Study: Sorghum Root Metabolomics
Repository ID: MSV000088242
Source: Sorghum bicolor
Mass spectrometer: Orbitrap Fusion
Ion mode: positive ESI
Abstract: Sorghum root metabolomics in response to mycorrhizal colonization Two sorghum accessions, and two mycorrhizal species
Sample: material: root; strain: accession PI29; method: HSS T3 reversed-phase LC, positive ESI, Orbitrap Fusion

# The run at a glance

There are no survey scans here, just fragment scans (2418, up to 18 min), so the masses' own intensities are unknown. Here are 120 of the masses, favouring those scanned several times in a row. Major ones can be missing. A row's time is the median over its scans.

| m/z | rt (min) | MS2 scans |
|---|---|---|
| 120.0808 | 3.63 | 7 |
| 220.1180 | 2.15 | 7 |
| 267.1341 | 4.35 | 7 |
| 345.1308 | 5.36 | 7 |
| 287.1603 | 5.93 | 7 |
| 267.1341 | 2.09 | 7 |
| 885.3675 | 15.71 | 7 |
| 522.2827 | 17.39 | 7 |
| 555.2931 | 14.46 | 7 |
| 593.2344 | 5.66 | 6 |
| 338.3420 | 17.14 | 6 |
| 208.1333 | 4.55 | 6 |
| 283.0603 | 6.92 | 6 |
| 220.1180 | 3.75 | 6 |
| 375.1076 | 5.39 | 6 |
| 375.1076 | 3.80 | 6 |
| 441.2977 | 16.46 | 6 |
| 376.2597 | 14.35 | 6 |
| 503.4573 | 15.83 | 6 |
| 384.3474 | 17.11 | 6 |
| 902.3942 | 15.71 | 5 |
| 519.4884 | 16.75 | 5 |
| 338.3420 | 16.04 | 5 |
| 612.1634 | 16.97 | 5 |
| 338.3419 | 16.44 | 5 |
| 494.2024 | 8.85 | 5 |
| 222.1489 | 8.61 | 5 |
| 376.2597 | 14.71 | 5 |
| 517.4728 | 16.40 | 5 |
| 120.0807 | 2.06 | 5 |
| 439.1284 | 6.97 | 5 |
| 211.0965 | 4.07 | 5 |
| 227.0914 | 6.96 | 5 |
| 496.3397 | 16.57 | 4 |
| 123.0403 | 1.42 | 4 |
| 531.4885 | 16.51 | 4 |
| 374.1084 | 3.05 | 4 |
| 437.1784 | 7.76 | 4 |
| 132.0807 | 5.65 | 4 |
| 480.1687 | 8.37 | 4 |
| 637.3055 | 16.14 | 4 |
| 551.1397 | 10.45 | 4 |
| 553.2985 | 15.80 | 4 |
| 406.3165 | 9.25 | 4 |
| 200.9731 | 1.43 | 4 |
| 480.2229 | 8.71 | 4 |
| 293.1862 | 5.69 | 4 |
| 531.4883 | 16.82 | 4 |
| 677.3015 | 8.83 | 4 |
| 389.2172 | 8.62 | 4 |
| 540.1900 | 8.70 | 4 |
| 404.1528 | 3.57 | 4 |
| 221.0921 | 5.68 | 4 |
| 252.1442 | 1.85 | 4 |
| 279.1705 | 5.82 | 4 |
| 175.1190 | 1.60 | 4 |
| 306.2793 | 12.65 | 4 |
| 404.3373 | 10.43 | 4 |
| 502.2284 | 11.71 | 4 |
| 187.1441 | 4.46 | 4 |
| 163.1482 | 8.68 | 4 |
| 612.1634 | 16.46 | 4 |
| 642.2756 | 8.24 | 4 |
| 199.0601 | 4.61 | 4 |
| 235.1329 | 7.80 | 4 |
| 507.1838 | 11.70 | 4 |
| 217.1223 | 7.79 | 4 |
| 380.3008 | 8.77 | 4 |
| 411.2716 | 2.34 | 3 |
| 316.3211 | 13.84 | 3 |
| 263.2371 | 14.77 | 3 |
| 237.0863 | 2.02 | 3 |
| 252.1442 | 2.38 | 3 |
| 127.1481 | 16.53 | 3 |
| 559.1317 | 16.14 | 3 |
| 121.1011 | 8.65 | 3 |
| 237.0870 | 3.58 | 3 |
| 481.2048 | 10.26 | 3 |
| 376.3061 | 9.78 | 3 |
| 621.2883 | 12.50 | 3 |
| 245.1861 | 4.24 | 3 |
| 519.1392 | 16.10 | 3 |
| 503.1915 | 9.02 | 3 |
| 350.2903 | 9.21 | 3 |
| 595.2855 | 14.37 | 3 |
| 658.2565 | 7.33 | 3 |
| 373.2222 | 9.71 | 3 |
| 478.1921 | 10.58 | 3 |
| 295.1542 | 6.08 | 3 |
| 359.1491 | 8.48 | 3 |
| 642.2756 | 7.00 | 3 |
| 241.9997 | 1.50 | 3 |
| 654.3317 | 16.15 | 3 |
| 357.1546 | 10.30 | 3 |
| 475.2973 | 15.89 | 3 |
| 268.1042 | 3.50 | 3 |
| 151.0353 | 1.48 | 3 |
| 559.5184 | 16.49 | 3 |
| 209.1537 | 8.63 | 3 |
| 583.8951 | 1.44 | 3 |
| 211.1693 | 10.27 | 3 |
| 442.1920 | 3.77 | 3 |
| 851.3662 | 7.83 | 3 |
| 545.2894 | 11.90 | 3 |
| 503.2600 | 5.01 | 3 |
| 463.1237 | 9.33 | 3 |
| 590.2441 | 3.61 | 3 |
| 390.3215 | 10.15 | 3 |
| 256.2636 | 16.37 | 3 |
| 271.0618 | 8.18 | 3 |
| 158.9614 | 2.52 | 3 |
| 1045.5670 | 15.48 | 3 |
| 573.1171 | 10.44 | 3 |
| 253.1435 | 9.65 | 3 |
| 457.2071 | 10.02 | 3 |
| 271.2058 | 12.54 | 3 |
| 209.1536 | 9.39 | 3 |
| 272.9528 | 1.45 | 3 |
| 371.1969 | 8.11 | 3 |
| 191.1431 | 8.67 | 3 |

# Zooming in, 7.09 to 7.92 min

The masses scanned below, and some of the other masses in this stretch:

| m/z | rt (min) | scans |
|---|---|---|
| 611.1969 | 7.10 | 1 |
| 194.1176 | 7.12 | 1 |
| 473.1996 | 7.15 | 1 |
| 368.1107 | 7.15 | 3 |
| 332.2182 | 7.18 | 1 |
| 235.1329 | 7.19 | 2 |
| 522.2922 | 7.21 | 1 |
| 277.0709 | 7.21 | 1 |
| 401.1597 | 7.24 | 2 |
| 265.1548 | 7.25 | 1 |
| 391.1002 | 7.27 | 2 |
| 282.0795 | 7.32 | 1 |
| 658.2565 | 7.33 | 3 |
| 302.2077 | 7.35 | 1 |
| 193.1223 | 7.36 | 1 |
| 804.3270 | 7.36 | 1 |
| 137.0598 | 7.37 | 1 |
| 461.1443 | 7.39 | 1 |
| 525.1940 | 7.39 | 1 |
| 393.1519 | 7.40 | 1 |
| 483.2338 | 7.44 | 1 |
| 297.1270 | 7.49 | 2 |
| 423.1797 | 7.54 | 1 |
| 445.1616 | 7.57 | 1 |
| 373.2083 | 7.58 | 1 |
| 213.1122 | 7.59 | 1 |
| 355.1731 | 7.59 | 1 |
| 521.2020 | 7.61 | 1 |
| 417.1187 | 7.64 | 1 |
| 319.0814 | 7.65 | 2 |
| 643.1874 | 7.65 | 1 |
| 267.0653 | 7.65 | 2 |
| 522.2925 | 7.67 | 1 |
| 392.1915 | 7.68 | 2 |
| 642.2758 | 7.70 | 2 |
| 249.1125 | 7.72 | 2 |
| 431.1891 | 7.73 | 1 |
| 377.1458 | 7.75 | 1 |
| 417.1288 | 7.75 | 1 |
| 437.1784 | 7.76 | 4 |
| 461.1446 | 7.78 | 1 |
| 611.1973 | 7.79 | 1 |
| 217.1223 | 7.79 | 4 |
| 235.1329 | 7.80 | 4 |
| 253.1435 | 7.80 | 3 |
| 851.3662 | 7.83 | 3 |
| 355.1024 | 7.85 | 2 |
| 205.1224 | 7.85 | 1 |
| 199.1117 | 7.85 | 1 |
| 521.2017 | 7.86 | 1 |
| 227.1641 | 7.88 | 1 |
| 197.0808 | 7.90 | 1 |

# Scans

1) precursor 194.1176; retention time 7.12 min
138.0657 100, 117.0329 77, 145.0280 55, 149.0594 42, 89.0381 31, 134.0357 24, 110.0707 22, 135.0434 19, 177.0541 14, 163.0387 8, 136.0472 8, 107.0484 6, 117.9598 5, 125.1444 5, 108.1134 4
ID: Ion formula C11H16NO2+; adduct and structure open.
Fragment ions: 149.0594 C9H9O2+ loss of C2H7N | 135.0434 C8H7O2+ loss of C3H9N | 134.0357 C8H6O2+• | 117.0329 C8H5O+ | 107.0484 C7H7O+ loss of C4H9NO | 89.0381 C7H5+ loss of C4H11NO2

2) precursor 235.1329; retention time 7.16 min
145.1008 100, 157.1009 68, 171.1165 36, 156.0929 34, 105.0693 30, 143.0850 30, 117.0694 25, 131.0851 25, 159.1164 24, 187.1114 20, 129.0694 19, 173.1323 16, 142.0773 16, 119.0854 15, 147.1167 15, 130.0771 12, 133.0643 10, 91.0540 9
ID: Likely formula C14H18O3 ([M+H]+, ion C14H19O3+).
Fragment ions: 187.1114 C13H15O+ loss of CH4O2 | 173.1323 C13H17+ loss of CH2O3 | 171.1165 C13H15+ loss of CH2O2 + H2O | 159.1164 C12H15+ loss of C2H4O3 | 157.1009 C12H13+ loss of C2H6O3 | 156.0929 C12H12+• | 147.1167 C11H15+ loss of C3H4O3 | 145.1008 C11H13+ loss of C3H6O3 | 143.0850 C11H11+ loss of C3H8O3 | 142.0773 C11H10+• | 133.0643 C9H9O+ loss of C5H10O2 | 131.0851 C10H11+ loss of C4H8O3 | 130.0771 C10H10+• | 129.0694 C10H9+ loss of C4H10O3 | 119.0854 C9H11+ loss of C5H8O3 | 117.0694 C9H9+ loss of C5H10O3 | 105.0693 C8H9+ loss of C6H10O3 | 91.0540 C7H7+ loss of C7H12O3
Candidates for C14H18O3 [M+H]+, with the chance of each: Pterosin G, Cc1cc2c(c(C)c1CCO)C(=O)C(CO)C2 0.07 | CC1=CC2CC(C)(C)C(O)C2C2=C1COC2=O 0.04 | not listed 0.89

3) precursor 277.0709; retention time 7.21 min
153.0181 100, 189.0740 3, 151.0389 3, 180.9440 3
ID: Likely formula C14H12O6 ([M+H]+, ion C14H13O6+).
Fragment ions: 153.0181 C7H5O4+ loss of C7H8O2
Candidates for C14H12O6 [M+H]+, with the chance of each: Cc1cc(O)cc(O)c1C(=O)c1c(O)cc(O)cc1O 0.14 | not listed 0.86

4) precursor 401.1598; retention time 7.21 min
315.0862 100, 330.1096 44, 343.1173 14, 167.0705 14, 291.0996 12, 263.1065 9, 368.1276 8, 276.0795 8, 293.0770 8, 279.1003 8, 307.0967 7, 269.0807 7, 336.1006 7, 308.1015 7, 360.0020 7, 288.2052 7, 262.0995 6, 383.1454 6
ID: Ion formula C22H25O7+; adduct and structure open.
Fragment ions: 343.1173 C19H19O6+ loss of C3H6O | 315.0862 C17H15O6+ loss of C5H10O | 291.0996 C19H15O3+ | 279.1003 C18H15O3+ loss of C4H10O4 | 269.0807 C16H13O4+ loss of C6H12O3 | 263.1065 C18H15O2+ loss of C4H10O5 | 167.0705 C9H11O3+

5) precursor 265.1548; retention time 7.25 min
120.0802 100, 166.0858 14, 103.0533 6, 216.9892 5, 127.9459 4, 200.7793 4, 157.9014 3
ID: Likely formula C14H20N2O3 ([M+H]+, ion C14H21N2O3+). Likely class: Carboxylic acids and derivatives.
Fragment ions: 166.0858 C9H12NO2+ loss of C5H9NO | 120.0802 C8H10N+ loss of C6H11NO3 | 103.0533 C8H7+ loss of C6H14N2O3

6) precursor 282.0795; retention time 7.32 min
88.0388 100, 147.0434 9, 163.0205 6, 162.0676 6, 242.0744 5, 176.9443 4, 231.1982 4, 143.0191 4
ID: Ion formula probably C13H16NO4S+.
Fragment ions: 163.0205 C9H7OS+ loss of C4H9NO3 | 147.0434 C9H7O2+ loss of C4H9NO2S | 88.0388 C3H6NO2+ loss of C10H10O2S

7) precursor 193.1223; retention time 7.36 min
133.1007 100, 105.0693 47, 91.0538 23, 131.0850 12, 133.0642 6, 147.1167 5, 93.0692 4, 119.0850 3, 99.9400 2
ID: Ion formula C12H17O2+; adduct and structure open.
Fragment ions: 147.1167 C11H15+ loss of CH2O2 | 133.1007 C10H13+ loss of C2H4O2 | 133.0642 C9H9O+ loss of C3H8O | 131.0850 C10H11+ loss of C2H6O2 | 105.0693 C8H9+ loss of C4H8O2 | 93.0692 C7H9+ loss of C5H8O2 | 91.0538 C7H7+ loss of C5H10O2

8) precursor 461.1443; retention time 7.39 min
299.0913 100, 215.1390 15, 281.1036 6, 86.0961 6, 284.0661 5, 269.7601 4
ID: Ion formula C23H25O10+; adduct and structure open.
Fragment ions: 299.0913 C17H15O5+ loss of C6H10O5

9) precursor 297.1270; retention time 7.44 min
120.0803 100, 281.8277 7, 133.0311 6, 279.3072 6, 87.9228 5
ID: Likely formula C14H20N2O3S ([M+H]+, ion C14H21N2O3S+).
Fragment ions: 133.0311 C5H9O2S+ loss of C9H12N2O | 120.0803 C8H10N+ loss of C6H11NO3S

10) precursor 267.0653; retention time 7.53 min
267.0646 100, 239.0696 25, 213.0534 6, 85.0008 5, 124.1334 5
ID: Ion formula C16H11O4+; adduct and structure open.
Fragment ions: 267.0646 C16H11O4+ precursor | 239.0696 C15H11O3+ loss of CO | 213.0534 C13H9O3+ loss of C3H2O

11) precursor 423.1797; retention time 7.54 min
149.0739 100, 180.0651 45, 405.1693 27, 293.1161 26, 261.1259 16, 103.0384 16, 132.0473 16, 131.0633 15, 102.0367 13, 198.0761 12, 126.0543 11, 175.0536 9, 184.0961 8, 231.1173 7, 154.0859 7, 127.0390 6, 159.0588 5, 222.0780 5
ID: Likely formula C17H30N2O8S ([M+H]+, ion C17H31N2O8S+).
Fragment ions: 293.1161 C11H21N2O5S+ loss of C6H10O3 | 261.1259 C11H21N2O3S+ loss of C6H10O5 | 198.0761 C9H12NO4+ | 184.0961 C9H14NO3+ | 180.0651 C9H10NO3+ | 159.0588 C6H11N2OS+ | 154.0859 C8H12NO2+ | 149.0739 C5H13N2OS+ | 132.0473 C5H10NOS+ | 131.0633 C5H11N2S+ | 127.0390 C6H7O3+ | 126.0543 C6H8NO2+ | 103.0384 C4H7O3+ | 102.0367 C4H8NS+
Candidates for C17H30N2O8S [M+H]+, with the chance of each: CC(C)(CO)C(O)C(=O)NCCC(=O)NCCSC(=O)CC(O)CCC(=O)O 0.11 | CC(O)(CC(=O)O)CC(=O)SCCNC(=O)CCNC(=O)C(O)C(C)(C)CO (in silico) 0.05 | not listed 0.84

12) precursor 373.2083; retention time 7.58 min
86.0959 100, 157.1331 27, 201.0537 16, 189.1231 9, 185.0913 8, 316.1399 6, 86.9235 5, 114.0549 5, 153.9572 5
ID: Likely formula C16H28N4O6 ([M+H]+, ion C16H29N4O6+).
Fragment ions: 201.0537 C12H9O3+ | 189.1231 C8H17N2O3+ loss of C8H12N2O3 | 185.0913 C8H13N2O3+ loss of C8H16N2O3 | 157.1331 C8H17N2O+ | 114.0549 C5H8NO2+ | 86.0959 C5H12N+

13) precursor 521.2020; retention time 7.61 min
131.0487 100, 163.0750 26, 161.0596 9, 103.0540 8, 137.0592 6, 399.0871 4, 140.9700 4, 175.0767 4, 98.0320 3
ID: Ion formula C26H33O11+; adduct and structure open.
Fragment ions: 163.0750 C10H11O2+ | 161.0596 C10H9O2+ | 137.0592 C8H9O2+ | 131.0487 C9H7O+ | 103.0540 C8H7+

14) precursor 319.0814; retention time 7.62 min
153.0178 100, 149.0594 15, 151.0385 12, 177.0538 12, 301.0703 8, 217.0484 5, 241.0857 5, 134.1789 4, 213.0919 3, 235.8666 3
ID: Likely formula C16H14O7 ([M+H]+, ion C16H15O7+).
Fragment ions: 301.0703 C16H13O6+ loss of H2O | 241.0857 C15H13O3+ loss of CH2O4 | 217.0484 C12H9O4+ loss of C4H6O3 | 177.0538 C10H9O3+ loss of C6H6O4 | 153.0178 C7H5O4+ loss of C9H10O3 | 151.0385 C8H7O3+ loss of C8H8O4 | 149.0594 C9H9O2+ loss of C7H6O5

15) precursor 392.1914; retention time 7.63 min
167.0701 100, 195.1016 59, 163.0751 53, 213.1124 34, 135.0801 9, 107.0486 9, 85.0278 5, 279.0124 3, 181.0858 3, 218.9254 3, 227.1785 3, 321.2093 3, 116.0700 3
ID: [M+NH4]+ of C17H26O9; a weak lead is Dihydrosyringin, COc1cc(CCCO)cc(OC)c1OC1OC(CO)C(O)C(O)C1O or something close to it. Likely class: Organooxygen compounds.
Fragment ions: 213.1124 C11H17O4+ loss of C6H13NO5 | 195.1016 C11H15O3+ loss of C6H15NO6 | 167.0701 C9H11O3+ | 163.0751 C10H11O2+ | 135.0801 C9H11O+ | 107.0486 C7H7O+ | 85.0278 C4H5O2+

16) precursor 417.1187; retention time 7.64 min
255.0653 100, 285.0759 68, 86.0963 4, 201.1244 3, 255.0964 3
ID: Ion formula C21H21O9+; adduct and structure open.

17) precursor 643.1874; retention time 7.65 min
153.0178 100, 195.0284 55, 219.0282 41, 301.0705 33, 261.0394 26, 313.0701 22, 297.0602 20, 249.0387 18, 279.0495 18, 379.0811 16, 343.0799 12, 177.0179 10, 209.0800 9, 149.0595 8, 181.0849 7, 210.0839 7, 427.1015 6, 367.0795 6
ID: Likely formula C28H34O17 ([M+H]+, ion C28H35O17+). Likely class: Flavonoids.
Fragment ions: 343.0799 C18H15O7+ | 313.0701 C17H13O6+ | 301.0705 C16H13O6+ | 297.0602 C13H13O8+ | 279.0495 C13H11O7+ | 261.0394 C13H9O6+ | 249.0387 C12H9O6+ | 219.0282 C11H7O5+ | 209.0800 C11H13O4+ | 195.0284 C9H7O5+ | 181.0849 C10H13O3+ | 177.0179 C9H5O4+ | 153.0178 C7H5O4+ | 149.0595 C9H9O2+

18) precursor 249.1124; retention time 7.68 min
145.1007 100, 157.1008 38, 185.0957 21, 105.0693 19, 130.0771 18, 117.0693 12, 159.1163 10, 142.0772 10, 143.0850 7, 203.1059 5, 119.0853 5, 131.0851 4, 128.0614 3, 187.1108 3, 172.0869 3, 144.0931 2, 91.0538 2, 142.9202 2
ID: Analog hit: a known compound | CC1=CC2OC(=O)C(C)C2CCC(C(=O)O)=CCC1 | [M+H]+ | delta -16.0313 | -CH4. Formula C14H16O4, [M+H]+. The link is tentative.
Fragment ions: 203.1059 C13H15O2+ loss of CH2O2 | 185.0957 C13H13O+ loss of CH2O2 + H2O | 159.1163 C12H15+ loss of C2H2O4 | 157.1008 C12H13+ loss of C2H4O4 | 145.1007 C11H13+ loss of C3H4O4 | 143.0850 C11H11+ loss of C3H6O4 | 142.0772 C11H10+• | 131.0851 C10H11+ loss of C4H6O4 | 130.0771 C10H10+• | 119.0853 C9H11+ loss of C5H6O4 | 117.0693 C9H9+ loss of C5H8O4 | 105.0693 C8H9+ loss of C6H8O4 | 91.0538 C7H7+ loss of C7H10O4

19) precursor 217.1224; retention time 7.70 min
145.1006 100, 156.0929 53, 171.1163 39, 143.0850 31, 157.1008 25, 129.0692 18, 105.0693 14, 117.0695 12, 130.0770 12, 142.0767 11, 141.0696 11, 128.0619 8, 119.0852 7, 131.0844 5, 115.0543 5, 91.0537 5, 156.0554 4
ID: Ion formula C14H17O2+; adduct and structure open.
Fragment ions: 171.1163 C13H15+ loss of CH2O2 | 157.1008 C12H13+ loss of C2H4O2 | 156.0929 C12H12+• | 145.1006 C11H13+ loss of C3H4O2 | 143.0850 C11H11+ loss of C3H6O2 | 142.0767 C11H10+• | 141.0696 C11H9+ loss of C3H8O2 | 131.0844 C10H11+ loss of C4H6O2 | 130.0770 C10H10+• | 129.0692 C10H9+ loss of C4H8O2 | 119.0852 C9H11+ loss of C5H6O2 | 117.0695 C9H9+ loss of C5H8O2 | 115.0543 C9H7+ loss of C5H10O2 | 105.0693 C8H9+ loss of C6H8O2 | 91.0537 C7H7+ loss of C7H10O2

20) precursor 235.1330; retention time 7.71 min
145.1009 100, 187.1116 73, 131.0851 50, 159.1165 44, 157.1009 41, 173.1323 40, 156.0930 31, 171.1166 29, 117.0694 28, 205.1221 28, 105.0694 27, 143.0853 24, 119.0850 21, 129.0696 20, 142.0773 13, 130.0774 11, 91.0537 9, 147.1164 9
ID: Likely formula C14H18O3 ([M+H]+, ion C14H19O3+).
Fragment ions: 205.1221 C13H17O2+ loss of CH2O | 187.1116 C13H15O+ loss of CH4O2 | 173.1323 C13H17+ loss of CH2O3 | 171.1166 C13H15+ loss of CH2O2 + H2O | 159.1165 C12H15+ loss of C2H4O3 | 157.1009 C12H13+ loss of C2H6O3 | 156.0930 C12H12+• | 147.1164 C11H15+ loss of C3H4O3 | 145.1009 C11H13+ loss of C3H6O3 | 143.0853 C11H11+ loss of C3H8O3 | 142.0773 C11H10+• | 131.0851 C10H11+ loss of C4H8O3 | 130.0774 C10H10+• | 129.0696 C10H9+ loss of C4H10O3 | 119.0850 C9H11+ loss of C5H8O3 | 117.0694 C9H9+ loss of C5H10O3 | 105.0694 C8H9+ loss of C6H10O3 | 91.0537 C7H7+ loss of C7H12O3
Candidates for C14H18O3 [M+H]+, with the chance of each: Pterosin G, Cc1cc2c(c(C)c1CCO)C(=O)C(CO)C2 0.11 | CC1=CC2CC(C)(C)C(O)C2C2=C1COC2=O 0.04 | not listed 0.85

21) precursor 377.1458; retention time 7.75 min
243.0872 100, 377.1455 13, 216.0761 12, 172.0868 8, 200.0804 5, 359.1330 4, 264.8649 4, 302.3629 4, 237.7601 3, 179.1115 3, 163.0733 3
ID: C17H20N4O6, seen as [M+H]+. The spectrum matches Riboflavin, Cc1cc2nc3c(O)nc(=O)nc-3n(CC(O)C(O)C(O)CO)c2cc1C (MSI level 2). Belongs to Pteridines and derivatives.
Fragment ions: 377.1455 C17H21N4O6+ precursor | 359.1330 C17H19N4O5+ loss of H2O | 243.0872 C12H11N4O2+ loss of C5H10O4 | 216.0761 C11H10N3O2+ loss of C6H11NO4 | 200.0804 C11H10N3O+ loss of C6H11NO5 | 172.0868 C10H10N3+

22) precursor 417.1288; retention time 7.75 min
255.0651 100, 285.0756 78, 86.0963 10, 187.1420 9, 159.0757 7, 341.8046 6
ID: Low-mass fragments fit 159.0757 C6H11N2O3+, 86.0963 C5H12N+.

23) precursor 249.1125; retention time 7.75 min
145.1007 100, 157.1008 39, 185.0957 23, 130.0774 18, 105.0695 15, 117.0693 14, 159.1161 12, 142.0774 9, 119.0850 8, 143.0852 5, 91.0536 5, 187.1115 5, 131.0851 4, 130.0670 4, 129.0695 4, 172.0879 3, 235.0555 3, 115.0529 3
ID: Likely formula C14H16O4 ([M+H]+, ion C14H17O4+).
Fragment ions: 187.1115 C13H15O+ loss of CH2O3 | 185.0957 C13H13O+ loss of CH2O2 + H2O | 159.1161 C12H15+ loss of C2H2O4 | 157.1008 C12H13+ loss of C2H4O4 | 145.1007 C11H13+ loss of C3H4O4 | 143.0852 C11H11+ loss of C3H6O4 | 131.0851 C10H11+ loss of C4H6O4 | 130.0774 C10H10+• | 119.0850 C9H11+ loss of C5H6O4 | 117.0693 C9H9+ loss of C5H8O4 | 105.0695 C8H9+ loss of C6H8O4 | 91.0536 C7H7+ loss of C7H10O4

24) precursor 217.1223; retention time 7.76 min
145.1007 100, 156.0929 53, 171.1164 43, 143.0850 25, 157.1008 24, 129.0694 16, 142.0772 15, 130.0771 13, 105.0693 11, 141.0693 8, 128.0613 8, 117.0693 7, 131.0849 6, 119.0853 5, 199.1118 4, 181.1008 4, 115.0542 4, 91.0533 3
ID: Appears at about the same time as scan 20, and the two masses fit one molecule, C14H18O3, as [M+H]+ there and [M+H-H2O]+ here. The ion is then C14H17O2+.
Fragment ions: 199.1118 C14H15O+ loss of H2O | 181.1008 C14H13+ loss of 2 H2O | 171.1164 C13H15+ loss of CH2O2 | 157.1008 C12H13+ loss of C2H4O2 | 156.0929 C12H12+• | 145.1007 C11H13+ loss of C3H4O2 | 143.0850 C11H11+ loss of C3H6O2 | 142.0772 C11H10+• | 141.0693 C11H9+ loss of C3H8O2 | 131.0849 C10H11+ loss of C4H6O2 | 130.0771 C10H10+• | 129.0694 C10H9+ loss of C4H8O2 | 119.0853 C9H11+ loss of C5H6O2 | 117.0693 C9H9+ loss of C5H8O2 | 105.0693 C8H9+ loss of C6H8O2

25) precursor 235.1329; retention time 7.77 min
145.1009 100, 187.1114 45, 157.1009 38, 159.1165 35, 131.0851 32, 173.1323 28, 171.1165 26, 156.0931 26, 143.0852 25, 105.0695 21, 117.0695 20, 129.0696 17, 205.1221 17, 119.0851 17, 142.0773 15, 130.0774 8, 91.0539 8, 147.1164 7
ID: Likely formula C14H18O3 ([M+H]+, ion C14H19O3+).
Fragment ions: 205.1221 C13H17O2+ loss of CH2O | 187.1114 C13H15O+ loss of CH4O2 | 173.1323 C13H17+ loss of CH2O3 | 171.1165 C13H15+ loss of CH2O2 + H2O | 159.1165 C12H15+ loss of C2H4O3 | 157.1009 C12H13+ loss of C2H6O3 | 156.0931 C12H12+• | 147.1164 C11H15+ loss of C3H4O3 | 145.1009 C11H13+ loss of C3H6O3 | 143.0852 C11H11+ loss of C3H8O3 | 142.0773 C11H10+• | 131.0851 C10H11+ loss of C4H8O3 | 129.0696 C10H9+ loss of C4H10O3 | 119.0851 C9H11+ loss of C5H8O3 | 117.0695 C9H9+ loss of C5H10O3 | 105.0695 C8H9+ loss of C6H10O3 | 91.0539 C7H7+ loss of C7H12O3
Candidates for C14H18O3 [M+H]+, with the chance of each: Pterosin G, Cc1cc2c(c(C)c1CCO)C(=O)C(CO)C2 0.11 | CC1=CC2CC(C)(C)C(O)C2C2=C1COC2=O 0.04 | not listed 0.85

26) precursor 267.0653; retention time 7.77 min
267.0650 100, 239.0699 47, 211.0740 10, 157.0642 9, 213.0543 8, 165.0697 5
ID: Ion formula C16H11O4+; adduct and structure open.
Fragment ions: 267.0650 C16H11O4+ precursor | 239.0699 C15H11O3+ loss of CO | 213.0543 C13H9O3+ loss of C3H2O | 211.0740 C14H11O2+ loss of C2O2 | 165.0697 C13H9+ loss of C3H2O4

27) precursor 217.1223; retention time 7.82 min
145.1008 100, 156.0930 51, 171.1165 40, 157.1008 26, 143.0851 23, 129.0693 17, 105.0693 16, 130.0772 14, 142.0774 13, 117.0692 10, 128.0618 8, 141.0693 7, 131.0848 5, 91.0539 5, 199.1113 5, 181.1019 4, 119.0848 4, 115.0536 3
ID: Elutes with scan 20, and the two masses fit one molecule, C14H18O3, as [M+H]+ there and [M+H-H2O]+ here. The ion is then C14H17O2+.
Fragment ions: 199.1113 C14H15O+ loss of H2O | 171.1165 C13H15+ loss of CH2O2 | 157.1008 C12H13+ loss of C2H4O2 | 156.0930 C12H12+• | 145.1008 C11H13+ loss of C3H4O2 | 143.0851 C11H11+ loss of C3H6O2 | 142.0774 C11H10+• | 141.0693 C11H9+ loss of C3H8O2 | 131.0848 C10H11+ loss of C4H6O2 | 130.0772 C10H10+• | 129.0693 C10H9+ loss of C4H8O2 | 119.0848 C9H11+ loss of C5H6O2 | 117.0692 C9H9+ loss of C5H8O2 | 105.0693 C8H9+ loss of C6H8O2 | 91.0539 C7H7+ loss of C7H10O2

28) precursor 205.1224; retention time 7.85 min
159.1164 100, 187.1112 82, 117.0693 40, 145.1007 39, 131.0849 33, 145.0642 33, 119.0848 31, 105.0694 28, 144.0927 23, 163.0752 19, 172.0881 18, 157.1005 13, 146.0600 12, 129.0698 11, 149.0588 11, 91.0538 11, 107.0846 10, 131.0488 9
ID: Ion formula C13H17O2+; adduct and structure open.
Fragment ions: 187.1112 C13H15O+ loss of H2O | 172.0881 C12H12O+• | 163.0752 C10H11O2+ loss of C3H6 | 159.1164 C12H15+ loss of CH2O2 | 157.1005 C12H13+ loss of CH4O2 | 149.0588 C9H9O2+ loss of C4H8 | 145.1007 C11H13+ loss of C2H4O2 | 145.0642 C10H9O+ loss of C3H8O | 144.0927 C11H12+• | 131.0849 C10H11+ loss of C3H6O2 | 131.0488 C9H7O+ loss of C4H10O | 129.0698 C10H9+ loss of C3H8O2 | 119.0848 C9H11+ loss of C4H6O2 | 117.0693 C9H9+ loss of C4H8O2 | 107.0846 C8H11+ loss of C5H6O2 | 105.0694 C8H9+ loss of C5H8O2 | 91.0538 C7H7+ loss of C6H10O2

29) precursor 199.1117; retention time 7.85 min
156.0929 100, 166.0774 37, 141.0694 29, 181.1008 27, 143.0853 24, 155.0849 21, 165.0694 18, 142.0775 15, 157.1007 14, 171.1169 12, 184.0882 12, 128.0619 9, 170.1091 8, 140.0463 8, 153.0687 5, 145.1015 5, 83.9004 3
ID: Elutes with scan 20, and the two masses fit one molecule, C14H18O3, as [M+H]+ there and [M+H-2H2O]+ here. So this ion is probably C14H15O+.
Fragment ions: 184.0882 C13H12O+• | 181.1008 C14H13+ loss of H2O | 171.1169 C13H15+ loss of CO | 166.0774 C13H10+• | 165.0694 C13H9+ | 157.1007 C12H13+ loss of C2H2O | 156.0929 C12H12+• | 155.0849 C12H11+ loss of C2H4O | 153.0687 C12H9+ loss of C2H6O | 145.1015 C11H13+ loss of C3H2O | 143.0853 C11H11+ loss of C3H4O | 142.0775 C11H10+• | 141.0694 C11H9+ loss of C3H6O

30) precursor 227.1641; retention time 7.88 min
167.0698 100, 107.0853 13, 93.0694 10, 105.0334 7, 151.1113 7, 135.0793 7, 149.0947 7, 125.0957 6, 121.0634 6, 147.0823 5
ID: Ion formula probably C13H23O3+. Much of the strong signal is not assigned to this ion.

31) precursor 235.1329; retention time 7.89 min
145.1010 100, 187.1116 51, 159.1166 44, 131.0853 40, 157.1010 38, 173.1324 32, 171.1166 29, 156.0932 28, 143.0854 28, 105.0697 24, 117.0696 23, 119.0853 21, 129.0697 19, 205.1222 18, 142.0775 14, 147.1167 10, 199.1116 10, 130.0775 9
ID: Likely formula C14H18O3 ([M+H]+, ion C14H19O3+).
Fragment ions: 205.1222 C13H17O2+ loss of CH2O | 199.1116 C14H15O+ loss of 2 H2O | 187.1116 C13H15O+ loss of CH4O2 | 173.1324 C13H17+ loss of CH2O3 | 171.1166 C13H15+ loss of CH2O2 + H2O | 159.1166 C12H15+ loss of C2H4O3 | 157.1010 C12H13+ loss of C2H6O3 | 156.0932 C12H12+• | 147.1167 C11H15+ loss of C3H4O3 | 145.1010 C11H13+ loss of C3H6O3 | 143.0854 C11H11+ loss of C3H8O3 | 142.0775 C11H10+• | 131.0853 C10H11+ loss of C4H8O3 | 129.0697 C10H9+ loss of C4H10O3 | 119.0853 C9H11+ loss of C5H8O3 | 117.0696 C9H9+ loss of C5H10O3 | 105.0697 C8H9+ loss of C6H10O3
Candidates for C14H18O3 [M+H]+, with the chance of each: Pterosin G, Cc1cc2c(c(C)c1CCO)C(=O)C(CO)C2 0.11 | CC1=CC2CC(C)(C)C(O)C2C2=C1COC2=O 0.04 | not listed 0.85

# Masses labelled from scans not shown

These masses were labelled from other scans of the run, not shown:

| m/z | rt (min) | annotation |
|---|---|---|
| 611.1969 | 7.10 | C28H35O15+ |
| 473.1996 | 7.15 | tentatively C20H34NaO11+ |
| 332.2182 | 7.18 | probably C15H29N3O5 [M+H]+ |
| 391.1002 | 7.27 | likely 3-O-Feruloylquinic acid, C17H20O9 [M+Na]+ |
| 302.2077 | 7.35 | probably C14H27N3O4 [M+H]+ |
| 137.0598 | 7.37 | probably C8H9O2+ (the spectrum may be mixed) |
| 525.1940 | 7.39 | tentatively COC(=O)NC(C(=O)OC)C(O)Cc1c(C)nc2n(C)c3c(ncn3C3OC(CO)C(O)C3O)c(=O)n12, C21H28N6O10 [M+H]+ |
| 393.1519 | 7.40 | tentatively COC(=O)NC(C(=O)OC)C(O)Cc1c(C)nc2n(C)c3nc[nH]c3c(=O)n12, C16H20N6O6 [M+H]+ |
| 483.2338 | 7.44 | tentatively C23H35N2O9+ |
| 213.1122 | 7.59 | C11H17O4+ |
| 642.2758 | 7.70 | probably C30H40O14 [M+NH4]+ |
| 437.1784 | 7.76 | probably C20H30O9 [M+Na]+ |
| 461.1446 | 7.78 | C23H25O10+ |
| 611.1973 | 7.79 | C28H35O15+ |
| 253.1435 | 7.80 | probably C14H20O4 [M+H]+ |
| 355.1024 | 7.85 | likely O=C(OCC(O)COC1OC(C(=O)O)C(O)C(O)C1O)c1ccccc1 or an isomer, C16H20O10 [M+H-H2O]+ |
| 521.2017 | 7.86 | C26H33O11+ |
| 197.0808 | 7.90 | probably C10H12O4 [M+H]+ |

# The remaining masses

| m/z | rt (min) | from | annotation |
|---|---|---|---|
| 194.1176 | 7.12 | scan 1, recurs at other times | C11H16NO2+ (perhaps background, or a peak's tail) |
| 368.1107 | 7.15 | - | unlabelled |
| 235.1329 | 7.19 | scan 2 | probably C14H18O3 [M+H]+ |
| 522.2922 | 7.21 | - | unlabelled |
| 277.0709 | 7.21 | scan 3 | probably C14H12O6 [M+H]+ |
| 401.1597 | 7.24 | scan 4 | C22H25O7+ |
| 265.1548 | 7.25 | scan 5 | probably C14H20N2O3 [M+H]+ |
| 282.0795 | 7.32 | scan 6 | tentatively C13H16NO4S+ |
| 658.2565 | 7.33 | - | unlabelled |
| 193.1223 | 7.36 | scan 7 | C12H17O2+ |
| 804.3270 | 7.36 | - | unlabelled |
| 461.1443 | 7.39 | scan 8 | C23H25O10+ |
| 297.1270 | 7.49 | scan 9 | probably C14H20N2O3S [M+H]+ |
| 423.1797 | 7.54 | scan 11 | probably C17H30N2O8S [M+H]+ |
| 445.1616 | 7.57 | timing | probably [M+Na]+ of the molecule that gives 423.1797 (C17H30N2O8S) |
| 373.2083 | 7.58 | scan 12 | probably C16H28N4O6 [M+H]+ |
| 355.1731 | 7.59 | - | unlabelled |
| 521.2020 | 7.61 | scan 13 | C26H33O11+ |
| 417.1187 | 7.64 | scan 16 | probably C21H21O9+ |
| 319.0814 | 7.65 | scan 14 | probably C16H14O7 [M+H]+ |
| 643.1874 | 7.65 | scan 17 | probably C28H34O17 [M+H]+ |
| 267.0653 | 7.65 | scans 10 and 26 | C16H11O4+ |
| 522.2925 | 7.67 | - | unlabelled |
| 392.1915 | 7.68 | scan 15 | tentatively Dihydrosyringin or an isomer, C17H26O9 [M+NH4]+ |
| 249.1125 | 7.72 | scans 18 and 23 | probably C14H16O4 [M+H]+ |
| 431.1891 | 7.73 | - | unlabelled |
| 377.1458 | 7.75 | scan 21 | putatively Riboflavin, C17H20N4O6 [M+H]+ |
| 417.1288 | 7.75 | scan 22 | unlabelled |
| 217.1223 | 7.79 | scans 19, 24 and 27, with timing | probably [M+H-2H2O]+ of the molecule that gives 253.1435 (C14H20O4) |
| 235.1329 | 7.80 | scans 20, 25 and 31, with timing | probably [M+H-H2O]+ of the molecule that gives 253.1435 (C14H20O4) |
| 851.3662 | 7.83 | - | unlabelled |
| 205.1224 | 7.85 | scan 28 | C13H17O2+ |
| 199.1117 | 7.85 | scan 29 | C14H15O+ |
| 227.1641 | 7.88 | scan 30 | tentatively C13H23O3+ (the spectrum may be mixed) |

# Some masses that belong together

- At 7.54 min, 2 masses probably come from one molecule, C17H30N2O8S: 423.1797 [M+H]+ and 445.1616 [M+Na]+.
- At 7.80 min, 3 masses probably come from one molecule, C14H20O4: 253.1435 [M+H]+, 235.1329 [M+H-H2O]+ and 217.1223 [M+H-2H2O]+.